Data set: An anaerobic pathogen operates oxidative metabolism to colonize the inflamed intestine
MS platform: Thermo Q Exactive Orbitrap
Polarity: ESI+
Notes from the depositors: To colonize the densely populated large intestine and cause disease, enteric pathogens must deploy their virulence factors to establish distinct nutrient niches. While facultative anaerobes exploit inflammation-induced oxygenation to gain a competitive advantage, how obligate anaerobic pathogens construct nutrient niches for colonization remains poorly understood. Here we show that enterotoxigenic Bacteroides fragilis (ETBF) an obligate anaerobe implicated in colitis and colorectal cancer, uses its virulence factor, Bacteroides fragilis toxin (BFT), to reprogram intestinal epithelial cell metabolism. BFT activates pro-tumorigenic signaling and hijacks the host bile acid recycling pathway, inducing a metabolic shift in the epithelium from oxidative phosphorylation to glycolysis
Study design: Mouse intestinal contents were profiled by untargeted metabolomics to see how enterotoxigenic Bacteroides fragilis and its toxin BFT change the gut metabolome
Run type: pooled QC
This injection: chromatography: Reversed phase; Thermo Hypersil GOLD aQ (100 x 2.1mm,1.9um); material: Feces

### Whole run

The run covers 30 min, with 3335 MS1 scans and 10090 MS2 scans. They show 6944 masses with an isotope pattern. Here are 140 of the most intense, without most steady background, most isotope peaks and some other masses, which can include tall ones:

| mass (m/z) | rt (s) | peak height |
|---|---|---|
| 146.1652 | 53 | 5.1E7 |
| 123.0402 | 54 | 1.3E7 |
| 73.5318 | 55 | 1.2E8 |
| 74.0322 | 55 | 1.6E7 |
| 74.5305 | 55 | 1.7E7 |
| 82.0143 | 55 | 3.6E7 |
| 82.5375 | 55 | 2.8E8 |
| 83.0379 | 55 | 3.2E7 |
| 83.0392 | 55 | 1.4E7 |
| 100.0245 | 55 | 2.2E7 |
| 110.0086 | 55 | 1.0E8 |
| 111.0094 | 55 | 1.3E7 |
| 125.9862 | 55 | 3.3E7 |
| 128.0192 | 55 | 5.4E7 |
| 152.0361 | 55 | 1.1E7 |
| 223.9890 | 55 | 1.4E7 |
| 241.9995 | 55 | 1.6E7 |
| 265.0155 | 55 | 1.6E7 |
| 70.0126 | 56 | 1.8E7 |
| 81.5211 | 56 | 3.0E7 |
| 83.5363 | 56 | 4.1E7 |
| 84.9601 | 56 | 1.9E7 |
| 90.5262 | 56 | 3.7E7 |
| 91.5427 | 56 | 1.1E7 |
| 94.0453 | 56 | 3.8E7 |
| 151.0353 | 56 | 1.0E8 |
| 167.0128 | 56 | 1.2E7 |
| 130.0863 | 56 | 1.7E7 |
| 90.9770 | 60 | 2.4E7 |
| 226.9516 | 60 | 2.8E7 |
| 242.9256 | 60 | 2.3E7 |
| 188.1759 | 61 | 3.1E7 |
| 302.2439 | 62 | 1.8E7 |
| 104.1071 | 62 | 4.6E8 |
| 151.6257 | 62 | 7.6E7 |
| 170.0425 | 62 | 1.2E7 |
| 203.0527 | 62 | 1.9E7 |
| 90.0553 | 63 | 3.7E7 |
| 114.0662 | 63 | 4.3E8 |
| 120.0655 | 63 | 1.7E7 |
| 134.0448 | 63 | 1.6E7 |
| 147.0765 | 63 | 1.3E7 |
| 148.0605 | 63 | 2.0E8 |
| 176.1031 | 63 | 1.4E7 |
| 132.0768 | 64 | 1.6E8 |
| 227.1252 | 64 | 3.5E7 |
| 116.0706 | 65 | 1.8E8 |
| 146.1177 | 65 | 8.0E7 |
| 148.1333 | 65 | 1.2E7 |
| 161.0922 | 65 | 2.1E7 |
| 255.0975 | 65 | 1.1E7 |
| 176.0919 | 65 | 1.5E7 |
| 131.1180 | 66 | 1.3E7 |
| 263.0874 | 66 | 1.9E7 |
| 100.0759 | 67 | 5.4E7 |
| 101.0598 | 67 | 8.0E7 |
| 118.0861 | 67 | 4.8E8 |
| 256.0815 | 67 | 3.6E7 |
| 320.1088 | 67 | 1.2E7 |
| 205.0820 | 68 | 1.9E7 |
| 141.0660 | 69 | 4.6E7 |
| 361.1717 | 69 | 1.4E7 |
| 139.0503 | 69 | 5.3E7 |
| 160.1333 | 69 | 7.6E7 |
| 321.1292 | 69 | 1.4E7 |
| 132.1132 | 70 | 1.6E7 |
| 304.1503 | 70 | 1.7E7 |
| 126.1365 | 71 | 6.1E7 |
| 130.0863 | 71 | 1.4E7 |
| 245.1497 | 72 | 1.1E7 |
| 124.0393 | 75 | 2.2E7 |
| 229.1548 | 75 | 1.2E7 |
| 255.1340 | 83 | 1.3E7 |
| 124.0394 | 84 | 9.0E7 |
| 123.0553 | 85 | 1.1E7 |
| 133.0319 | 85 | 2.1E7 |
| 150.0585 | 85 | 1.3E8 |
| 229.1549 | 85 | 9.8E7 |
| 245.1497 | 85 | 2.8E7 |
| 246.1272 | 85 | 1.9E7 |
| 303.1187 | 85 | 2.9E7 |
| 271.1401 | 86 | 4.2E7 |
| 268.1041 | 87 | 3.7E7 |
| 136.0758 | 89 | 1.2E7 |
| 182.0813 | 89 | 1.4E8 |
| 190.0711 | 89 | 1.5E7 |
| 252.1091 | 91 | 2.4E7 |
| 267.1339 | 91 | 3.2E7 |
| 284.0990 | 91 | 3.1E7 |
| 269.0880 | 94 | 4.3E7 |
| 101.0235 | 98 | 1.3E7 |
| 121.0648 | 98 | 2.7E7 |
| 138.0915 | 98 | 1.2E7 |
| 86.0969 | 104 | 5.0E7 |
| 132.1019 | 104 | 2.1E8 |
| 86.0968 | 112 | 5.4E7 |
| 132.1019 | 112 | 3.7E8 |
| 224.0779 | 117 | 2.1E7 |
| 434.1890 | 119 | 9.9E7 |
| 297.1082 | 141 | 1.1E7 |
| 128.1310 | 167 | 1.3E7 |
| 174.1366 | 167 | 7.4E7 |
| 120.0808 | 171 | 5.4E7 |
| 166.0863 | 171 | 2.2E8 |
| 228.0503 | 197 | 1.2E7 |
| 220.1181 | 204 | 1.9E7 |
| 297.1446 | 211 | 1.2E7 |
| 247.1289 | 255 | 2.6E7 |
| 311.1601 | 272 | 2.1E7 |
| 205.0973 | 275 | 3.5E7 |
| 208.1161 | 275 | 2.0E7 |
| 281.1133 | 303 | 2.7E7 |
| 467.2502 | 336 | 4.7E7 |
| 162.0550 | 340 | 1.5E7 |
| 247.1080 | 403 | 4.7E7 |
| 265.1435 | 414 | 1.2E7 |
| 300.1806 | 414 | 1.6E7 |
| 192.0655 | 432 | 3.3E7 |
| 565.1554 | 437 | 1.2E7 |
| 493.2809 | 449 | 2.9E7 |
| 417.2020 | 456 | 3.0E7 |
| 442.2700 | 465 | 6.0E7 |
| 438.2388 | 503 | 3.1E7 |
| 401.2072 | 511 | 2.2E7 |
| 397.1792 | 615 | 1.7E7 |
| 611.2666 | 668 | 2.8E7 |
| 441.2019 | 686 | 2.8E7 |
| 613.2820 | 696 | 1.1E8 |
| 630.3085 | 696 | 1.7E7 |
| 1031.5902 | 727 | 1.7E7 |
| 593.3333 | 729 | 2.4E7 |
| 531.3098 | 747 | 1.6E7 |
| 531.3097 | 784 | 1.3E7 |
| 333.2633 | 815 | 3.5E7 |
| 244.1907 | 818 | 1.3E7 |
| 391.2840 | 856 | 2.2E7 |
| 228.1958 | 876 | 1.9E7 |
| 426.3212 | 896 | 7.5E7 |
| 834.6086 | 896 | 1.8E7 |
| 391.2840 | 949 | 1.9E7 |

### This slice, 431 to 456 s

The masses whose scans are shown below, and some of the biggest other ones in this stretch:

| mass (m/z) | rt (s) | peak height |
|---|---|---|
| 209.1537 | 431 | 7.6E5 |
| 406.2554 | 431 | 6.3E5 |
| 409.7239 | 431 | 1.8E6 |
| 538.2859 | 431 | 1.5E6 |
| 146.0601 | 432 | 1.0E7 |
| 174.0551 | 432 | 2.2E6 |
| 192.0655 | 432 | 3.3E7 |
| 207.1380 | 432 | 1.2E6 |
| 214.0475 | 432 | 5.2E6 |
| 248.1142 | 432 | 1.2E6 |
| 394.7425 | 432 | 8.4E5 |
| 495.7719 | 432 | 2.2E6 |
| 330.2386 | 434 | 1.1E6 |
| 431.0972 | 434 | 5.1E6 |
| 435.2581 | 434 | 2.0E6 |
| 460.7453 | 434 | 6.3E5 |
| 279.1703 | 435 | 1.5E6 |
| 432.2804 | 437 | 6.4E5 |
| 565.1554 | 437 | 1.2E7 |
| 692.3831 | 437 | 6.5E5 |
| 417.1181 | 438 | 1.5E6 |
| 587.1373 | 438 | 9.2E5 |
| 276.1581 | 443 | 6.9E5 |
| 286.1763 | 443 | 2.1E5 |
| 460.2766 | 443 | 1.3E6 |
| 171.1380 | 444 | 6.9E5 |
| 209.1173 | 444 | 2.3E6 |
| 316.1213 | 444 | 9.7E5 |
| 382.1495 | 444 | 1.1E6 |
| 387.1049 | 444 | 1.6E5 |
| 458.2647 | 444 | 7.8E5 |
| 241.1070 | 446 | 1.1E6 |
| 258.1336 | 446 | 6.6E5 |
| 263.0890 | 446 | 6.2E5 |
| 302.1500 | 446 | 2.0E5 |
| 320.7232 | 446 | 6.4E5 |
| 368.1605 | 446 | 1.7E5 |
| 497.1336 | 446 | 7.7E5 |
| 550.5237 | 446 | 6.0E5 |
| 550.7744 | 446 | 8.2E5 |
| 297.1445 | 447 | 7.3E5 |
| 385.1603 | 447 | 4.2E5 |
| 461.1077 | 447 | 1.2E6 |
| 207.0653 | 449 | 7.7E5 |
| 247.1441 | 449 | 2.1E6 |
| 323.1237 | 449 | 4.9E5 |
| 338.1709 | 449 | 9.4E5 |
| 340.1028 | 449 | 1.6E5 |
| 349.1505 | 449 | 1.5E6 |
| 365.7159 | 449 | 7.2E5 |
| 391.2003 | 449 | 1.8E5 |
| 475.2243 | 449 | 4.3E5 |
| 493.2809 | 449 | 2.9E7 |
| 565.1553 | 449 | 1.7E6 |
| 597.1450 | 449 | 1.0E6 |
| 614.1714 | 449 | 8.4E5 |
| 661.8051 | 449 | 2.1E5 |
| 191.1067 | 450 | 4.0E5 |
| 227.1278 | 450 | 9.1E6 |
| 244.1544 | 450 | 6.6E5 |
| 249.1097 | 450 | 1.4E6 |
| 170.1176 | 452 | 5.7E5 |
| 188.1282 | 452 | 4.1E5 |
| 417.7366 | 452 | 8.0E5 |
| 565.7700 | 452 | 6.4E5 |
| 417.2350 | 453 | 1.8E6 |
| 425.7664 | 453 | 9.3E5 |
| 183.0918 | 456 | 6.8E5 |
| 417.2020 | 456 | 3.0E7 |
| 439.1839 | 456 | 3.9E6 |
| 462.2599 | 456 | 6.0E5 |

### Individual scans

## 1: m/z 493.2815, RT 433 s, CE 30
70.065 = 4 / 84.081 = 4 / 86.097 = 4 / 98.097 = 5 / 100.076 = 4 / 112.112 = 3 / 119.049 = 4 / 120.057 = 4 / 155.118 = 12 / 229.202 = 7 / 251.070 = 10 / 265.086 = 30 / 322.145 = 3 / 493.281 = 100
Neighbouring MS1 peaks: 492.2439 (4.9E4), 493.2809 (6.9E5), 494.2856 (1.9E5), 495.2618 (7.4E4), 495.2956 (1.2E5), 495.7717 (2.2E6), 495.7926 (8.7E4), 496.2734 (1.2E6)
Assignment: [M+H]+ of C28H36N4O4; a weak lead is O=C1C2c3cc(ccc3OC2c2ccc(O)cc2)C2CC(O)=NCCCN1CCCCNCCCN2 or something close to it. (p = 0.51).
Ranked candidates for C28H36N4O4 [M+H]+: O=C1C2c3cc(ccc3OC2c2ccc(O)cc2)C2CC(O)=NCCCN1CCCCNCCCN2: 35%; O=C1CC2NCCCNCCCCN(CCCN1)C(=O)C=Cc1ccc(O)c(c1)Oc1ccc2cc1: 12%; O=C1CC2NCCCNCCCCN(CCCN1)C(=O)C1c3c(cccc32)OC1c1ccc(O)cc1: 11%; O=C1CC2NCCCCNCCCN(CCCN1)C(=O)C1c3cc2ccc3OC1c1ccc(O)cc1: 6%; other: 36%
Annotated peaks: m/z 493.281 precursor; m/z 322.145 C20H20NO3+; m/z 265.086 C17H13O3+; m/z 251.070 C16H11O3+; m/z 229.202 C11H25N4O+; m/z 155.118 C8H15N2O+; m/z 120.057 C8H8O+•; m/z 119.049 C8H7O+; m/z 112.112 C7H14N+; m/z 100.076 C5H10NO+; m/z 98.097 C6H12N+; m/z 86.097 C5H12N+; m/z 84.081 C5H10N+; m/z 70.065 C4H8N+

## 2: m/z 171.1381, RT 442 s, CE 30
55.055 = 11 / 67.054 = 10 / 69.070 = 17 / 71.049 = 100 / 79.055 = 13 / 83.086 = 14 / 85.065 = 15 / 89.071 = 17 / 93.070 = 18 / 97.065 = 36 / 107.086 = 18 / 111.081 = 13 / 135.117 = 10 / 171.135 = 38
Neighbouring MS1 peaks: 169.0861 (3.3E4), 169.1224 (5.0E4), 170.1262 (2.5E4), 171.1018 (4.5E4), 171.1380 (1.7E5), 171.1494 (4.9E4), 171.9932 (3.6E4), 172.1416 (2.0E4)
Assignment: Ion formula C10H19O2+; adduct and structure open. (p = 1.00).
Annotated peaks: m/z 135.117 C10H15+ loss of 2 H2O; m/z 111.081 C7H11O+ loss of C3H8O; m/z 107.086 C8H11+; m/z 97.065 C6H9O+ loss of C4H10O; m/z 93.070 C7H9+; m/z 85.065 C5H9O+ loss of C5H10O; m/z 83.086 C6H11+ loss of C4H8O2; m/z 79.055 C6H7+; m/z 71.049 C4H7O+; m/z 69.070 C5H9+; m/z 67.054 C5H7+; m/z 55.055 C4H7+

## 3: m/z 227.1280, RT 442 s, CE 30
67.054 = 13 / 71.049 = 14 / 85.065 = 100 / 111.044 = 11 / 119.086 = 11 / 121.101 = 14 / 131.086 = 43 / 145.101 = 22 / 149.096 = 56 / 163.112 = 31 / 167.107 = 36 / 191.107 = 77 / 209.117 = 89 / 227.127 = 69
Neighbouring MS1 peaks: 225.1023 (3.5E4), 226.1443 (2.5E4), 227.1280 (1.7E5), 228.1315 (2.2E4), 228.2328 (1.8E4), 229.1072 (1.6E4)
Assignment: Formula C12H18O4, ion [M+H]+. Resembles 12-hydroxyjasmonic acid (O=C(O)CC1CCC(=O)C1CC=CCCO) but not peak for peak; possibly an isomer.
Annotated peaks: m/z 227.127 precursor; m/z 209.117 C12H17O3+ loss of H2O; m/z 191.107 C12H15O2+ loss of 2 H2O; m/z 167.107 C10H15O2+ loss of C2H4O2; m/z 163.112 C11H15O+ loss of CH2O2 + H2O; m/z 149.096 C10H13O+ loss of C2H6O3; m/z 145.101 C11H13+; m/z 131.086 C10H11+; m/z 119.086 C9H11+; m/z 111.044 C6H7O2+; m/z 85.065 C5H9O+; m/z 71.049 C4H7O+; m/z 67.054 C5H7+

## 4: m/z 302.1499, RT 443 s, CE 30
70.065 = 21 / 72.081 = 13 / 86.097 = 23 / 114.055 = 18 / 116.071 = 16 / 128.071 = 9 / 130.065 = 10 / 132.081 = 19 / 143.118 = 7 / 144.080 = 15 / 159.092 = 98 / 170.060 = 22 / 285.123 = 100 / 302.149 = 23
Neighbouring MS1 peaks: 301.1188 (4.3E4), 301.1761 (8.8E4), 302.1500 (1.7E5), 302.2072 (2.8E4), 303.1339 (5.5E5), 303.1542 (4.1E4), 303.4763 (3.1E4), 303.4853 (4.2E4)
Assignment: [M+H]+ of C16H19N3O3. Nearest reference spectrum trp-pro, c1[nH]c2ccccc2c1CC(N)C(=O)N1CCCC1C(=O)O; the fit is partial, so an isomer is as likely.
Annotated peaks: m/z 302.149 precursor; m/z 285.123 C16H17N2O3+ loss of NH3; m/z 170.060 C11H8NO+; m/z 159.092 C10H11N2+; m/z 144.080 C10H10N+; m/z 132.081 C9H10N+

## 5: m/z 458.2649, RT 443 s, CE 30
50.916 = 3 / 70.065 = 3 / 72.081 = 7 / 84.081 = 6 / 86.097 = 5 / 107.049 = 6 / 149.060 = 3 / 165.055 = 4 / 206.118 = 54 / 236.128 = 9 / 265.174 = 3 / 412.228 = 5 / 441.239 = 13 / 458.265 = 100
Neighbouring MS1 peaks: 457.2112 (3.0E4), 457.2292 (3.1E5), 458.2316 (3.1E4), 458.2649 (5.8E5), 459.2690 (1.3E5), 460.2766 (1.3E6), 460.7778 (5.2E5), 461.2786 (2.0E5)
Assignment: Ion C25H36N3O5+, likely [M+H]+ of C25H35N3O5; structure open. (p = 0.99). Class: Phenols.
Annotated peaks: m/z 458.265 precursor; m/z 441.239 C25H33N2O5+ loss of NH3; m/z 236.128 C13H18NO3+; m/z 206.118 C12H16NO2+; m/z 165.055 C9H9O3+; m/z 149.060 C9H9O2+; m/z 107.049 C7H7O+; m/z 86.097 C5H12N+; m/z 84.081 C5H10N+; m/z 72.081 C4H10N+; m/z 70.065 C4H8N+

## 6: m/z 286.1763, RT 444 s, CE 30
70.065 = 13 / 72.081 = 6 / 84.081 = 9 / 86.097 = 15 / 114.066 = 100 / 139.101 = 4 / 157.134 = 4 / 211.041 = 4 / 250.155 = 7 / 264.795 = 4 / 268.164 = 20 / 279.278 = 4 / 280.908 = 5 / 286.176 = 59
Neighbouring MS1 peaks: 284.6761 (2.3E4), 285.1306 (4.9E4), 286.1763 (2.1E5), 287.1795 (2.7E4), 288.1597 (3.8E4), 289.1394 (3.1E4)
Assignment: Tentative composition C13H24N3O4+. The call may need more than this one scan. (p = 0.83).
Ranked candidates for C13H23N3O4 [M+H]+: Gly-Ile-Pro, CCC(C)C(NC(=O)CN)C(=O)N1CCCC1C(=O)O: 28%; other: 72%
Annotated peaks: m/z 286.176 precursor; m/z 250.155 C13H20N3O2+ loss of 2 H2O; m/z 157.134 C8H17N2O+; m/z 114.066 C4H8N3O+; m/z 86.097 C5H12N+; m/z 84.081 C5H10N+; m/z 72.081 C4H10N+; m/z 70.065 C4H8N+

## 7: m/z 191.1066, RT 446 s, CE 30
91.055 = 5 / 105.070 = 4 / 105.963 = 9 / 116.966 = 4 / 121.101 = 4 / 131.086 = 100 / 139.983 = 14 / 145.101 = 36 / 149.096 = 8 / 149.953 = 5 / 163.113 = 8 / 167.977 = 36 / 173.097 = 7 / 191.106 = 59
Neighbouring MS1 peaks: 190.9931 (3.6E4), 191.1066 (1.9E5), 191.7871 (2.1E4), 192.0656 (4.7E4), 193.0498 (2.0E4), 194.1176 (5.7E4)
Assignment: Elutes with scan 3, and together they fit one molecule, C12H18O4, as [M+H]+ there and [M+H-2H2O]+ here. So this ion is probably C12H15O2+.
Annotated peaks: m/z 191.106 precursor; m/z 173.097 C12H13O+ loss of H2O; m/z 163.113 C11H15O+ loss of CO; m/z 149.096 C10H13O+ loss of C2H2O; m/z 145.101 C11H13+ loss of CH2O2; m/z 131.086 C10H11+ loss of C2H4O2; m/z 121.101 C9H13+ loss of C3H2O2; m/z 105.070 C8H9+ loss of C4H6O2; m/z 91.055 C7H7+

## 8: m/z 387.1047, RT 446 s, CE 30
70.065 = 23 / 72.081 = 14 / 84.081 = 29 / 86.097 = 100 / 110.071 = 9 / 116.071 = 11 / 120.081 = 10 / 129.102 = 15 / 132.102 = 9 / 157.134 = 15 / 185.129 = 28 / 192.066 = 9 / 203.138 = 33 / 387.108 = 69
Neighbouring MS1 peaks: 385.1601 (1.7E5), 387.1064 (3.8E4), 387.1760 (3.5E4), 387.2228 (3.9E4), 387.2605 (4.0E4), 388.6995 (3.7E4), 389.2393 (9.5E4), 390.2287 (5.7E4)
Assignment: Low-mass fragments fit 157.134 C8H17N2O+, 132.102 C6H14NO2+, 129.102 C6H13N2O+, 120.081 C8H10N+, 116.071 C5H10NO2+, 110.071 C5H8N3+, 86.097 C5H12N+, 84.081 C5H10N+, 72.081 C4H10N+, 70.065 C4H8N+. Candidate ion formulas, none certain: C16H23N2O5S2+ 0.14. The spectrum may be mixed.

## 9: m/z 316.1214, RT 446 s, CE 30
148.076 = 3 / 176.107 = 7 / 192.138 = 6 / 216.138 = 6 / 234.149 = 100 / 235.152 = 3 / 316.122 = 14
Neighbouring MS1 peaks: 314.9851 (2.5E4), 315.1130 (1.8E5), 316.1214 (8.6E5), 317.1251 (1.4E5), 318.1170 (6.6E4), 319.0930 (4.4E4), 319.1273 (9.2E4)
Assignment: Tentative composition C14H22NO5S+. (p = 0.58).
Annotated peaks: m/z 316.122 precursor; m/z 234.149 C14H20NO2+ loss of H2O3S; m/z 216.138 C14H18NO+; m/z 192.138 C12H18NO+; m/z 176.107 C11H14NO+

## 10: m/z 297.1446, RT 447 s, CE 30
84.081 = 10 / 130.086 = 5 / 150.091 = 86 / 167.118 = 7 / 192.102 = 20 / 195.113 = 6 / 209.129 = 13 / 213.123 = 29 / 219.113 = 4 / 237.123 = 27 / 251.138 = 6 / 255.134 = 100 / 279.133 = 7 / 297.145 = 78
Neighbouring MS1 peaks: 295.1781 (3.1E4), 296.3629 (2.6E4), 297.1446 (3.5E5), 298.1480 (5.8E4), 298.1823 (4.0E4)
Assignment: Tentative composition C14H21N2O5+. (p = 0.51).
Annotated peaks: m/z 297.145 precursor; m/z 279.133 C14H19N2O4+ loss of H2O; m/z 255.134 C12H19N2O4+ loss of C2H2O; m/z 251.138 C13H19N2O3+ loss of CH2O2; m/z 237.123 C12H17N2O3+ loss of C2H4O2; m/z 219.113 C12H15N2O2+ loss of C2H6O3; m/z 213.123 C10H17N2O3+ loss of C4H4O2; m/z 209.129 C11H17N2O2+ loss of C3H4O3; m/z 195.113 C10H15N2O2+; m/z 192.102 C11H14NO2+; m/z 167.118 C9H15N2O+; m/z 150.091 C9H12NO+; m/z 130.086 C6H12NO2+; m/z 84.081 C5H10N+

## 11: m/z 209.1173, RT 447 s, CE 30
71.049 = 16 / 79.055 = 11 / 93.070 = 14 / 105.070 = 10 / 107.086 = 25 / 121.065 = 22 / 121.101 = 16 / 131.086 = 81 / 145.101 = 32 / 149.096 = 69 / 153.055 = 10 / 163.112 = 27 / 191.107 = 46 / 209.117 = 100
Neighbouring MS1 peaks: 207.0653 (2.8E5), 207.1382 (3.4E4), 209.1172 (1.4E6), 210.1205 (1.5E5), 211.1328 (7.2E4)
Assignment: Ion formula C12H17O3+; adduct and structure open. (p = 1.00).
Annotated peaks: m/z 209.117 precursor; m/z 191.107 C12H15O2+ loss of H2O; m/z 163.112 C11H15O+ loss of CH2O2; m/z 153.055 C8H9O3+ loss of C4H8; m/z 149.096 C10H13O+ loss of C2H4O2; m/z 145.101 C11H13+ loss of CH2O2 + H2O; m/z 131.086 C10H11+ loss of C2H6O3; m/z 121.101 C9H13+ loss of C3H4O3; m/z 121.065 C8H9O+ loss of C4H8O2; m/z 107.086 C8H11+; m/z 105.070 C8H9+; m/z 93.070 C7H9+; m/z 79.055 C6H7+; m/z 71.049 C4H7O+

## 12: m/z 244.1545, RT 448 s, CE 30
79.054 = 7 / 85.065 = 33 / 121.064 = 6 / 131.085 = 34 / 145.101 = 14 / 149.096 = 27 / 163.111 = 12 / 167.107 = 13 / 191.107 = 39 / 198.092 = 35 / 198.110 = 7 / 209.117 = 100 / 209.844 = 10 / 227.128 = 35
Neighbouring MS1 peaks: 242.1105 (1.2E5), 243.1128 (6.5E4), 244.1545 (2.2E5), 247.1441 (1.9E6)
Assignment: Elutes with scan 3, and together they fit one molecule, C12H18O4, as [M+H]+ there and [M+NH4]+ here. [M+NH4]+ of C12H18O4; a weak lead is 12-hydroxyjasmonic acid, O=C(O)CC1CCC(=O)C1CC=CCCO or something close to it. (p = 0.69).
Ranked candidates for C12H18O4 [M+NH4]+: 12-hydroxyjasmonic acid, O=C(O)CC1CCC(=O)C1CC=CCCO: 24%; 4'-hydroxyjasmonic acid, CC(O)C=CCC1C(=O)CCC1CC(=O)O: 4%; other: 72%
Annotated peaks: m/z 227.128 C12H19O4+ loss of NH3; m/z 209.117 C12H17O3+ loss of H2O + NH3; m/z 191.107 C12H15O2+ loss of 2 H2O + NH3; m/z 167.107 C10H15O2+ loss of C2H7NO2; m/z 163.111 C11H15O+; m/z 149.096 C10H13O+; m/z 145.101 C11H13+; m/z 131.085 C10H11+; m/z 121.064 C8H9O+; m/z 85.065 C5H9O+; m/z 79.054 C6H7+

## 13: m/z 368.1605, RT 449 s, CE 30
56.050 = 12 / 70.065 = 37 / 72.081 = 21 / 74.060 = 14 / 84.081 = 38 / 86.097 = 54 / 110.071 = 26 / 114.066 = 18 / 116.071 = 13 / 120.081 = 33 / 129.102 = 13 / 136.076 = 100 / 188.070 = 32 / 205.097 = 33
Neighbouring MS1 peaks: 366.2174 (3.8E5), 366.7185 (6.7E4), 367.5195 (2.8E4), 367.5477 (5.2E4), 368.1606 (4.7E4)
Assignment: [M+H]+ of C20H21N3O4; a weak lead is YW dipeptide, NC(Cc1ccc(O)cc1)C(=O)NC(Cc1c[nH]c2ccccc12)C(=O)O or something close to it. (p = 0.53) Class: Carboxylic acids and derivatives. The spectrum may be mixed.
Annotated peaks: m/z 205.097 C11H13N2O2+; m/z 188.070 C11H10NO2+; m/z 136.076 C8H10NO+; m/z 129.102 C6H13N2O+; m/z 120.081 C8H10N+; m/z 116.071 C5H10NO2+; m/z 114.066 C4H8N3O+; m/z 110.071 C5H8N3+; m/z 86.097 C5H12N+; m/z 84.081 C5H10N+; m/z 74.060 C3H8NO+; m/z 72.081 C4H10N+; m/z 70.065 C4H8N+; m/z 56.050 C3H6N+

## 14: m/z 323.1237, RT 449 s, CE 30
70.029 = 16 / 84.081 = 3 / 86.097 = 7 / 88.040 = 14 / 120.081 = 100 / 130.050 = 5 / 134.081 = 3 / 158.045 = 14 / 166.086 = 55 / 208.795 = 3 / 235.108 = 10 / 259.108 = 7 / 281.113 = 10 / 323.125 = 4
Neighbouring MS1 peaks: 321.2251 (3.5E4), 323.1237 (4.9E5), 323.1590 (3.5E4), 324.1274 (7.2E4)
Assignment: Ion C15H19N2O6+, likely [M+H]+ of C15H18N2O6; structure open. (p = 0.98). Class: Carboxylic acids and derivatives.
Ranked candidates for C15H18N2O6 [M+H]+: CC(=O)NC(CC(=O)O)C(=O)NC(Cc1ccccc1)C(=O)O (in silico): 21%; other: 79%
Annotated peaks: m/z 323.125 precursor; m/z 281.113 C13H17N2O5+ loss of C2H2O; m/z 259.108 C14H15N2O3+ loss of CH2O2 + H2O; m/z 235.108 C12H15N2O3+ loss of C3H4O3; m/z 166.086 C9H12NO2+; m/z 158.045 C6H8NO4+; m/z 130.050 C5H8NO3+; m/z 120.081 C8H10N+; m/z 88.040 C3H6NO2+; m/z 86.097 C5H12N+; m/z 70.029 C3H4NO+

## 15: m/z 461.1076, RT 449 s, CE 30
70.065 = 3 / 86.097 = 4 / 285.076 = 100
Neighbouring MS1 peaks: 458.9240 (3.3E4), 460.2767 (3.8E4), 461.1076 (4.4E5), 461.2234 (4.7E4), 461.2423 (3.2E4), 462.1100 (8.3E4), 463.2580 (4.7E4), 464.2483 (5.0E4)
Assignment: [M+H]+ of C22H20O11; probably Oroxyloside, COc1c(OC2OC(C(=O)O)C(O)C(O)C2O)cc2oc(-c3ccccc3)cc(=O)c2c1O or a near isomer. (p = 0.75).
Ranked candidates for C22H20O11 [M+H]+: Oroxyloside, COc1c(OC2OC(C(=O)O)C(O)C(O)C2O)cc2oc(-c3ccccc3)cc(=O)c2c1O: 19%; Acacetin 7-O-glucuronide, COc1ccc(-c2cc(=O)c3c(O)cc(OC4OC(C(=O)O)C(O)C(O)C4O)cc3o2)cc1: 6%; Wogonoside, COc1c(OC2OC(C(=O)O)C(O)C(O)C2O)cc(O)c2c(=O)cc(-c3ccccc3)oc12: 3%; other: 72%
Annotated peaks: m/z 285.076 C16H13O5+

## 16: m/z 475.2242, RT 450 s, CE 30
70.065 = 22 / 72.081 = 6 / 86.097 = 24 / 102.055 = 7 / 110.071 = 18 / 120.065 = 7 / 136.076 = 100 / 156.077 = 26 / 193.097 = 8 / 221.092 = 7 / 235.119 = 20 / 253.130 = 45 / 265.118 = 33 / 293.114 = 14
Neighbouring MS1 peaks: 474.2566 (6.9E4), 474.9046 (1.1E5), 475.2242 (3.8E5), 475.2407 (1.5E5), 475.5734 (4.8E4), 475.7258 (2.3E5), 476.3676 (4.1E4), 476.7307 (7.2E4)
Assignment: Low-mass fragments fit 156.077 C6H10N3O2+, 136.076 C8H10NO+, 120.065 C4H10NO3+, 110.071 C5H8N3+, 102.055 C4H8NO2+, 86.097 C5H12N+, 72.081 C4H10N+, 70.065 C4H8N+. The spectrum may be mixed.

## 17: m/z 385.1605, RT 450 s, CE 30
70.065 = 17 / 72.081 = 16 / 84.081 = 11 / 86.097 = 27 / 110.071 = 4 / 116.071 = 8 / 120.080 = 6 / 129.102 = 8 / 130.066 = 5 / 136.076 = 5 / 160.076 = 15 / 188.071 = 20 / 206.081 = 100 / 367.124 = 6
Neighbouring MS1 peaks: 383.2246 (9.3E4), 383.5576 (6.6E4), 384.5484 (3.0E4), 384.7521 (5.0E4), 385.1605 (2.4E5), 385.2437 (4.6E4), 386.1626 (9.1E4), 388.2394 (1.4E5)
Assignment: Ion C17H25N2O8+, likely [M+NH4]+ of C17H21NO8; structure open. A better scan would help confirm this. (p = 0.93).
Ranked candidates for C17H21NO8 [M+NH4]+: O=C(O)C(Cc1c[nH]c2ccccc12)OC1OC(CO)C(O)C(O)C1O (in silico): 11%; other: 89%
Annotated peaks: m/z 206.081 C11H12NO3+; m/z 188.071 C11H10NO2+; m/z 160.076 C10H10NO+; m/z 136.076 C8H10NO+; m/z 130.066 C9H8N+; m/z 129.102 C6H13N2O+; m/z 120.080 C8H10N+; m/z 116.071 C5H10NO2+; m/z 86.097 C5H12N+; m/z 84.081 C5H10N+; m/z 72.081 C4H10N+; m/z 70.065 C4H8N+

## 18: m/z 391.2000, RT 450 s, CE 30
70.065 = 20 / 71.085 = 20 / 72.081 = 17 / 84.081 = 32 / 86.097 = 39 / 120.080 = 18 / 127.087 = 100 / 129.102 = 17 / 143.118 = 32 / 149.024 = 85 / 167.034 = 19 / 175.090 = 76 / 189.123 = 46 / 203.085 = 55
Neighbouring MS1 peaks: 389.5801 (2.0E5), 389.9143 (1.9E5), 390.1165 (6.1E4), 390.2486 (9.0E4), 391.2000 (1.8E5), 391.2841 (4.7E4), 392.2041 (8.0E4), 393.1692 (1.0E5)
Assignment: Low-mass fragments fit 143.118 C7H15N2O+, 129.102 C6H13N2O+, 127.087 C6H11N2O+, 120.080 C8H10N+, 86.097 C5H12N+, 84.081 C5H10N+, 72.081 C4H10N+, 71.085 C5H11+, 70.065 C4H8N+.

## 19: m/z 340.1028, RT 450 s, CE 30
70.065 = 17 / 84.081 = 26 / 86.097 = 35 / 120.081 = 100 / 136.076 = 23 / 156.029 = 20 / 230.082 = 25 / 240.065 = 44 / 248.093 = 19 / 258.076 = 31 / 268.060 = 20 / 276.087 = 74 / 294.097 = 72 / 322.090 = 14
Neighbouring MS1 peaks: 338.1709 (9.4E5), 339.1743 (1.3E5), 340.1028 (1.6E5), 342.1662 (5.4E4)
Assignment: Ion C15H18NO8+, likely [M+H]+ of C15H17NO8; structure open. (p = 0.97). Class: Carboxylic acids and derivatives.
Ranked candidates for C15H17NO8 [M+H]+: O=C(O)CC(O)(CC(=O)O)C(=O)NC(Cc1ccccc1)C(=O)O: 18%; O=C(O)CC(O)(CC(=O)NC(Cc1ccccc1)C(=O)O)C(=O)O: 15%; other: 67%
Annotated peaks: m/z 294.097 C14H16NO6+ loss of CH2O2; m/z 276.087 C14H14NO5+ loss of CH2O2 + H2O; m/z 268.060 C15H10NO4+; m/z 258.076 C14H12NO4+; m/z 248.093 C13H14NO4+ loss of C2H4O4; m/z 240.065 C14H10NO3+; m/z 230.082 C13H12NO3+; m/z 156.029 C6H6NO4+; m/z 136.076 C8H10NO+; m/z 120.081 C8H10N+; m/z 86.097 C5H12N+; m/z 84.081 C5H10N+; m/z 70.065 C4H8N+

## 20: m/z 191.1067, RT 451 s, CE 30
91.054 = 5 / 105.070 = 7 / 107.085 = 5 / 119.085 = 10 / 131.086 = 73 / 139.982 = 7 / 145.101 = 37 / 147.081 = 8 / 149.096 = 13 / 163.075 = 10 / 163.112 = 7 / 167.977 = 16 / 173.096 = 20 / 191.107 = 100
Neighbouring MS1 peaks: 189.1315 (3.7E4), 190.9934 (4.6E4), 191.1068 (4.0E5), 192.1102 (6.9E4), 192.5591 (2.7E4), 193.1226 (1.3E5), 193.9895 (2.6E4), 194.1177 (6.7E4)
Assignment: Comes out with scan 3, and the two masses fit one molecule, C12H18O4, as [M+H]+ there and [M+H-2H2O]+ here. So this ion is probably C12H15O2+.
Annotated peaks: m/z 191.107 precursor; m/z 173.096 C12H13O+ loss of H2O; m/z 163.112 C11H15O+ loss of CO; m/z 163.075 C10H11O2+ loss of C2H4; m/z 149.096 C10H13O+ loss of C2H2O; m/z 147.081 C10H11O+ loss of C2H4O; m/z 145.101 C11H13+ loss of CH2O2; m/z 131.086 C10H11+ loss of C2H4O2; m/z 119.085 C9H11+ loss of C3H4O2; m/z 107.085 C8H11+ loss of C4H4O2; m/z 105.070 C8H9+ loss of C4H6O2; m/z 91.054 C7H7+

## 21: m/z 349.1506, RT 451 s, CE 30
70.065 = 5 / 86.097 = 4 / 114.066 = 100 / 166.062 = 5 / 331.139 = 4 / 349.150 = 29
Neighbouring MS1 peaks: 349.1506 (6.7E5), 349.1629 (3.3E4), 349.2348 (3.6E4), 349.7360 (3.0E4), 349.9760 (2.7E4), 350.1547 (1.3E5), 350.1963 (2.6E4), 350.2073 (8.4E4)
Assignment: Candidate ion formulas, none certain: C16H21N4O5+ 0.90. Top candidate: [M+H]+ of C16H20N4O5. If C16H21N4O5+: fragments: 166.062 C7H8N3O2+, 114.066 C4H8N3O+, 70.065 C4H8N+.

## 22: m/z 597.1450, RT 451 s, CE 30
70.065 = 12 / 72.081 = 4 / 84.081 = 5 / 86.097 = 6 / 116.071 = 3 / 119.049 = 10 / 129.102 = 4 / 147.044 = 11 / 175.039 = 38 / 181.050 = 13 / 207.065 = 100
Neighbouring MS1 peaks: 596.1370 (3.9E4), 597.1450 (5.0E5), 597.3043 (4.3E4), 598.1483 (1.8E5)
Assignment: Low-mass fragments fit 86.097 C5H12N+, 84.081 C5H10N+, 70.065 C4H8N+.

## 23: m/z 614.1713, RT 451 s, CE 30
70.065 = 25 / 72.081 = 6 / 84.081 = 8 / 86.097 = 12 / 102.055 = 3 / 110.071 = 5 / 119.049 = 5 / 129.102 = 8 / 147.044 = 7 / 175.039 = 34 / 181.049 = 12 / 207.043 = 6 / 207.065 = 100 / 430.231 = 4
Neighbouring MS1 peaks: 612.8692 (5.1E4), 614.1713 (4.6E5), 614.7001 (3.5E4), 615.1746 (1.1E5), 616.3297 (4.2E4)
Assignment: Ion formula C26H32NO16+; adduct and structure open. (p = 0.94).
Annotated peaks: m/z 207.065 C11H11O4+; m/z 181.049 C9H9O4+; m/z 175.039 C10H7O3+; m/z 147.044 C9H7O2+; m/z 119.049 C8H7O+

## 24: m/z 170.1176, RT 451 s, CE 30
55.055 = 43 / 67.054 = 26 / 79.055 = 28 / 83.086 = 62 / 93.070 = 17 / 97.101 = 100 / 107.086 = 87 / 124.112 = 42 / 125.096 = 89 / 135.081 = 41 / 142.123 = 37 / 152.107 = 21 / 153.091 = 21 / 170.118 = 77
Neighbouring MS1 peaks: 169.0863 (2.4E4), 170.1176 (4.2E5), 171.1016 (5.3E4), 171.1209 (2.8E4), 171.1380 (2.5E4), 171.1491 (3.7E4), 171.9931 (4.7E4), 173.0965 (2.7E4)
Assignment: Ion formula C9H16NO2+; adduct and structure open. (p = 1.00).
Annotated peaks: m/z 170.118 precursor; m/z 153.091 C9H13O2+ loss of NH3; m/z 152.107 C9H14NO+ loss of H2O; m/z 142.123 C8H16NO+ loss of CO; m/z 135.081 C9H11O+ loss of H2O + NH3; m/z 125.096 C8H13O+ loss of CH3NO; m/z 124.112 C8H14N+ loss of CH2O2; m/z 107.086 C8H11+ loss of CH5NO2; m/z 97.101 C7H13+ loss of C2H3NO2; m/z 93.070 C7H9+ loss of C2H7NO2; m/z 83.086 C6H11+ loss of C3H5NO2; m/z 79.055 C6H7+ loss of C3H9NO2; m/z 67.054 C5H7+; m/z 55.055 C4H7+

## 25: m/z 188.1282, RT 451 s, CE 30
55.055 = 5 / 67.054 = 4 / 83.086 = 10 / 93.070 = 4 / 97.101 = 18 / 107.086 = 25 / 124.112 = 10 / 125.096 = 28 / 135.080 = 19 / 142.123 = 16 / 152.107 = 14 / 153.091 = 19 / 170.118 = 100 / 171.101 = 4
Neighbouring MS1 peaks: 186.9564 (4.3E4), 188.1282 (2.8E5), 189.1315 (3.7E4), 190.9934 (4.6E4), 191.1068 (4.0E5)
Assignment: Tentatively 9-amino-9-oxononanoic acid, NC(=O)CCCCCCCC(=O)O (C9H17NO3, [M+H]+). (p = 0.53). Class: Fatty Acyls.
Ranked candidates for C9H17NO3 [M+H]+: 9-amino-9-oxononanoic acid, NC(=O)CCCCCCCC(=O)O: 53%; 8-amino-7-oxononanoic acid, CC(N)C(=O)CCCCCC(=O)O: 7%; 8-amino-2-methyl-8-oxooctanoic acid, CC(CCCCCC(N)=O)C(=O)O: 5%; other: 35%
Annotated peaks: m/z 171.101 C9H15O3+ loss of NH3; m/z 170.118 C9H16NO2+ loss of H2O; m/z 153.091 C9H13O2+ loss of H2O + NH3; m/z 152.107 C9H14NO+ loss of 2 H2O; m/z 142.123 C8H16NO+ loss of CH2O2; m/z 135.080 C9H11O+ loss of 2 H2O + NH3; m/z 125.096 C8H13O+ loss of CH5NO2; m/z 124.112 C8H14N+ loss of CH2O2 + H2O; m/z 107.086 C8H11+; m/z 97.101 C7H13+ loss of C2H5NO3; m/z 83.086 C6H11+; m/z 67.054 C5H7+; m/z 55.055 C4H7+

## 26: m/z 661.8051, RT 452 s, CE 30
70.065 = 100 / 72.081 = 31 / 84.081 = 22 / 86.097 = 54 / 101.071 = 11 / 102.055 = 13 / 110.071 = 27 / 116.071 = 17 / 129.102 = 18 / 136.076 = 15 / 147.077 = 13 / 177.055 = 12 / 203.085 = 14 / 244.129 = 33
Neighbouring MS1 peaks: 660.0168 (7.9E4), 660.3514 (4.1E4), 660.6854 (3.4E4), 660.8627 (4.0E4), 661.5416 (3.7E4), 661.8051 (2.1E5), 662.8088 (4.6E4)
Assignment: Low-mass fragments fit 136.076 C8H10NO+, 129.102 C6H13N2O+, 116.071 C5H10NO2+, 110.071 C5H8N3+, 102.055 C4H8NO2+, 101.071 C4H9N2O+, 86.097 C5H12N+, 84.081 C5H10N+, 72.081 C4H10N+, 70.065 C4H8N+.

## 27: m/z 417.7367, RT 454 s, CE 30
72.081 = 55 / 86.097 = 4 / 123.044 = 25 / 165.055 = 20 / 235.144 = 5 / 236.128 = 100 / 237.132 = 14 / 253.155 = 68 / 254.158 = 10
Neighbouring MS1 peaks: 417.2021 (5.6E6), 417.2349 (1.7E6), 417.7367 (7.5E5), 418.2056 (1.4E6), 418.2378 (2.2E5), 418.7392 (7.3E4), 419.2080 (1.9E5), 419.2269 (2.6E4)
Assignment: Low-mass fragments fit 123.044 C7H7O2+, 72.081 C4H10N+. The spectrum may be mixed.

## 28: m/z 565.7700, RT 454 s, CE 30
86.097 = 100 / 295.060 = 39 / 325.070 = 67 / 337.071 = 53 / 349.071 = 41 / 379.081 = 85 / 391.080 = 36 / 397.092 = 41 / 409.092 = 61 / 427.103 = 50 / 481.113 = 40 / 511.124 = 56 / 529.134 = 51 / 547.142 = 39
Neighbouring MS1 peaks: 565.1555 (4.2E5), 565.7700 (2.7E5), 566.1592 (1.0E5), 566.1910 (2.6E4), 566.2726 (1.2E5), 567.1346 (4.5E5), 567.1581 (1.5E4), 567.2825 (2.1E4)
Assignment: Low-mass fragments fit 86.097 C5H12N+. The spectrum may be mixed.

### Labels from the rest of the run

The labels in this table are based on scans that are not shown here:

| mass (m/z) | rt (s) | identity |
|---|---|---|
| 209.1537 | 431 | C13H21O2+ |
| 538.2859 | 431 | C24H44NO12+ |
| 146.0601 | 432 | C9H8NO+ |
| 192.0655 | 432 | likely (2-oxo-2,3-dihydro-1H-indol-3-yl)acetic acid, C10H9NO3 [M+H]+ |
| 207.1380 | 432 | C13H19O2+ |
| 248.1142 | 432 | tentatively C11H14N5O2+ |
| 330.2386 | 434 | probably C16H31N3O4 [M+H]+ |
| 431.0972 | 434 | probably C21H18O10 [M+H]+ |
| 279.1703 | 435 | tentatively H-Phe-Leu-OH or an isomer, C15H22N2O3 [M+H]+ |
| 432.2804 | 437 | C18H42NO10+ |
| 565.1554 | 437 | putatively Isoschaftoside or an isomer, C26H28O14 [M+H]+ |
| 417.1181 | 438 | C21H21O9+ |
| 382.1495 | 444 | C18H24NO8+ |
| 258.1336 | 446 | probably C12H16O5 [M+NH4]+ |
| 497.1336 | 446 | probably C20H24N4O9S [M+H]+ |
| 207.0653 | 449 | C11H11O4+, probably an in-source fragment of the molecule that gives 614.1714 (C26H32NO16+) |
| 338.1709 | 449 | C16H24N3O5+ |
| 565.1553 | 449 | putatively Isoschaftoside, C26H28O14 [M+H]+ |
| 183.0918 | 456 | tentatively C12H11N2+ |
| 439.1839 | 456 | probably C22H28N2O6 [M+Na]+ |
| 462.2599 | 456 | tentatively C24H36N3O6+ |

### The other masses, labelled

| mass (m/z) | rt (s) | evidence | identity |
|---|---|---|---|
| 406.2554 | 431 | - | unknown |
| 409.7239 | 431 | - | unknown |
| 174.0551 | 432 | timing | probably [M+H-H2O]+ of the molecule that gives 192.0655 (likely (2-oxo-2,3-dihydro-1H-indol-3-yl)acetic acid) |
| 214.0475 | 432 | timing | probably [M+Na]+ of the molecule that gives 192.0655 (likely (2-oxo-2,3-dihydro-1H-indol-3-yl)acetic acid) |
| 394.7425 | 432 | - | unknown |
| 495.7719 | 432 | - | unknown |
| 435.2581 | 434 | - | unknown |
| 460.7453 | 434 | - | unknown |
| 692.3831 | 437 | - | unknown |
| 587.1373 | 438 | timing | probably [M+Na]+ of the molecule that gives 565.1554 (putatively Isoschaftoside or an isomer) |
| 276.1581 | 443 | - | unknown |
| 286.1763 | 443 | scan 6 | tentatively C13H24N3O4+ |
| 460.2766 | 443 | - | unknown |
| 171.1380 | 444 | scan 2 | C10H19O2+ |
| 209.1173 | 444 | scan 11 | C12H17O3+ |
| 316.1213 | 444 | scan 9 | tentatively C14H22NO5S+ |
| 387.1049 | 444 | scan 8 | unknown |
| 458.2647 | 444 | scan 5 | probably C25H35N3O5 [M+H]+ |
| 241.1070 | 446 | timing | probably [M+H]+ of the molecule that gives 258.1336 (C12H16O5) |
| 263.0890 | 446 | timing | probably [M+Na]+ of the molecule that gives 258.1336 (C12H16O5) |
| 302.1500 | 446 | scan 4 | tentatively trp-pro or an isomer, C16H19N3O3 [M+H]+ |
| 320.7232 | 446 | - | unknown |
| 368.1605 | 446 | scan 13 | tentatively YW dipeptide or an isomer, C20H21N3O4 [M+H]+ (the spectrum may be mixed) |
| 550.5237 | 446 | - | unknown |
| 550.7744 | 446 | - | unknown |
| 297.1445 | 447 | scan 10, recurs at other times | tentatively C14H21N2O5+ (perhaps background, or a peak's tail) |
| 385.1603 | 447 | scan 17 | probably C17H21NO8 [M+NH4]+ |
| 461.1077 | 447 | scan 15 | likely Oroxyloside or an isomer, C22H20O11 [M+H]+ |
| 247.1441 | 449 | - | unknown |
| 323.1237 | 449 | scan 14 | probably C15H18N2O6 [M+H]+ |
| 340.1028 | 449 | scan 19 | probably C15H17NO8 [M+H]+ |
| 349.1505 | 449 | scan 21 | unknown |
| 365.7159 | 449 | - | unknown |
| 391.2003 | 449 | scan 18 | unknown |
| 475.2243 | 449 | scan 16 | unknown |
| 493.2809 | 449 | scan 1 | tentatively O=C1C2c3cc(ccc3OC2c2ccc(O)cc2)C2CC(O)=NCCCN1CCCCNCCCN2 or an isomer, C28H36N4O4 [M+H]+ |
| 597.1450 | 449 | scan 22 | unknown |
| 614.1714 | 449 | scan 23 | C26H32NO16+ |
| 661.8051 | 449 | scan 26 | unknown |
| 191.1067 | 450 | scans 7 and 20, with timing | probably [M+H-2H2O]+ of the molecule that gives 227.1278 (tentatively 12-hydroxyjasmonic acid or an isomer) |
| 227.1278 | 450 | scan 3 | tentatively 12-hydroxyjasmonic acid or an isomer, C12H18O4 [M+H]+ |
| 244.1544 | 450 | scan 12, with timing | probably [M+NH4]+ of the molecule that gives 227.1278 (tentatively 12-hydroxyjasmonic acid or an isomer) |
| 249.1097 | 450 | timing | probably [M+Na]+ of the molecule that gives 227.1278 (tentatively 12-hydroxyjasmonic acid or an isomer) |
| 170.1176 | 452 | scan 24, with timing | probably [M+H-H2O]+ of the molecule that gives 188.1282 (tentatively 9-amino-9-oxononanoic acid) |
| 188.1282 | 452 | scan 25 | tentatively 9-amino-9-oxononanoic acid, C9H17NO3 [M+H]+ |
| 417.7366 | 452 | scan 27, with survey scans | probably an isotope peak of 417.2350 |
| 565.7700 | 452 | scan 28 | unknown |
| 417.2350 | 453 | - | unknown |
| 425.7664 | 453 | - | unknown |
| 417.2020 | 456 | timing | probably [M+H]+ of the molecule that gives 439.1839 (C22H28N2O6) |

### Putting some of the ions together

- At 432 s, 3 masses probably come from one molecule, likely (2-oxo-2,3-dihydro-1H-indol-3-yl)acetic acid (C10H9NO3): 192.0655 [M+H]+, 214.0475 [M+Na]+ and 174.0551 [M+H-H2O]+.
- At 437 s, 2 masses probably come from one molecule, putatively Isoschaftoside or an isomer (C26H28O14): 565.1554 [M+H]+ and 587.1373 [M+Na]+.
- At 446 s, 3 masses probably come from one molecule, C12H16O5: 258.1336 [M+NH4]+, 241.1070 [M+H]+ and 263.0890 [M+Na]+.
- At 450 s, 4 masses probably come from one molecule, tentatively 12-hydroxyjasmonic acid or an isomer (C12H18O4): 227.1278 [M+H]+, 249.1097 [M+Na]+, 244.1544 [M+NH4]+ and 191.1067 [M+H-2H2O]+.
- At 452 s, 2 masses probably come from one molecule, tentatively 9-amino-9-oxononanoic acid (C9H17NO3): 188.1282 [M+H]+ and 170.1176 [M+H-H2O]+.
- At 456 s, 2 masses probably come from one molecule, C22H28N2O6: 439.1839 [M+Na]+ and 417.2020 [M+H]+.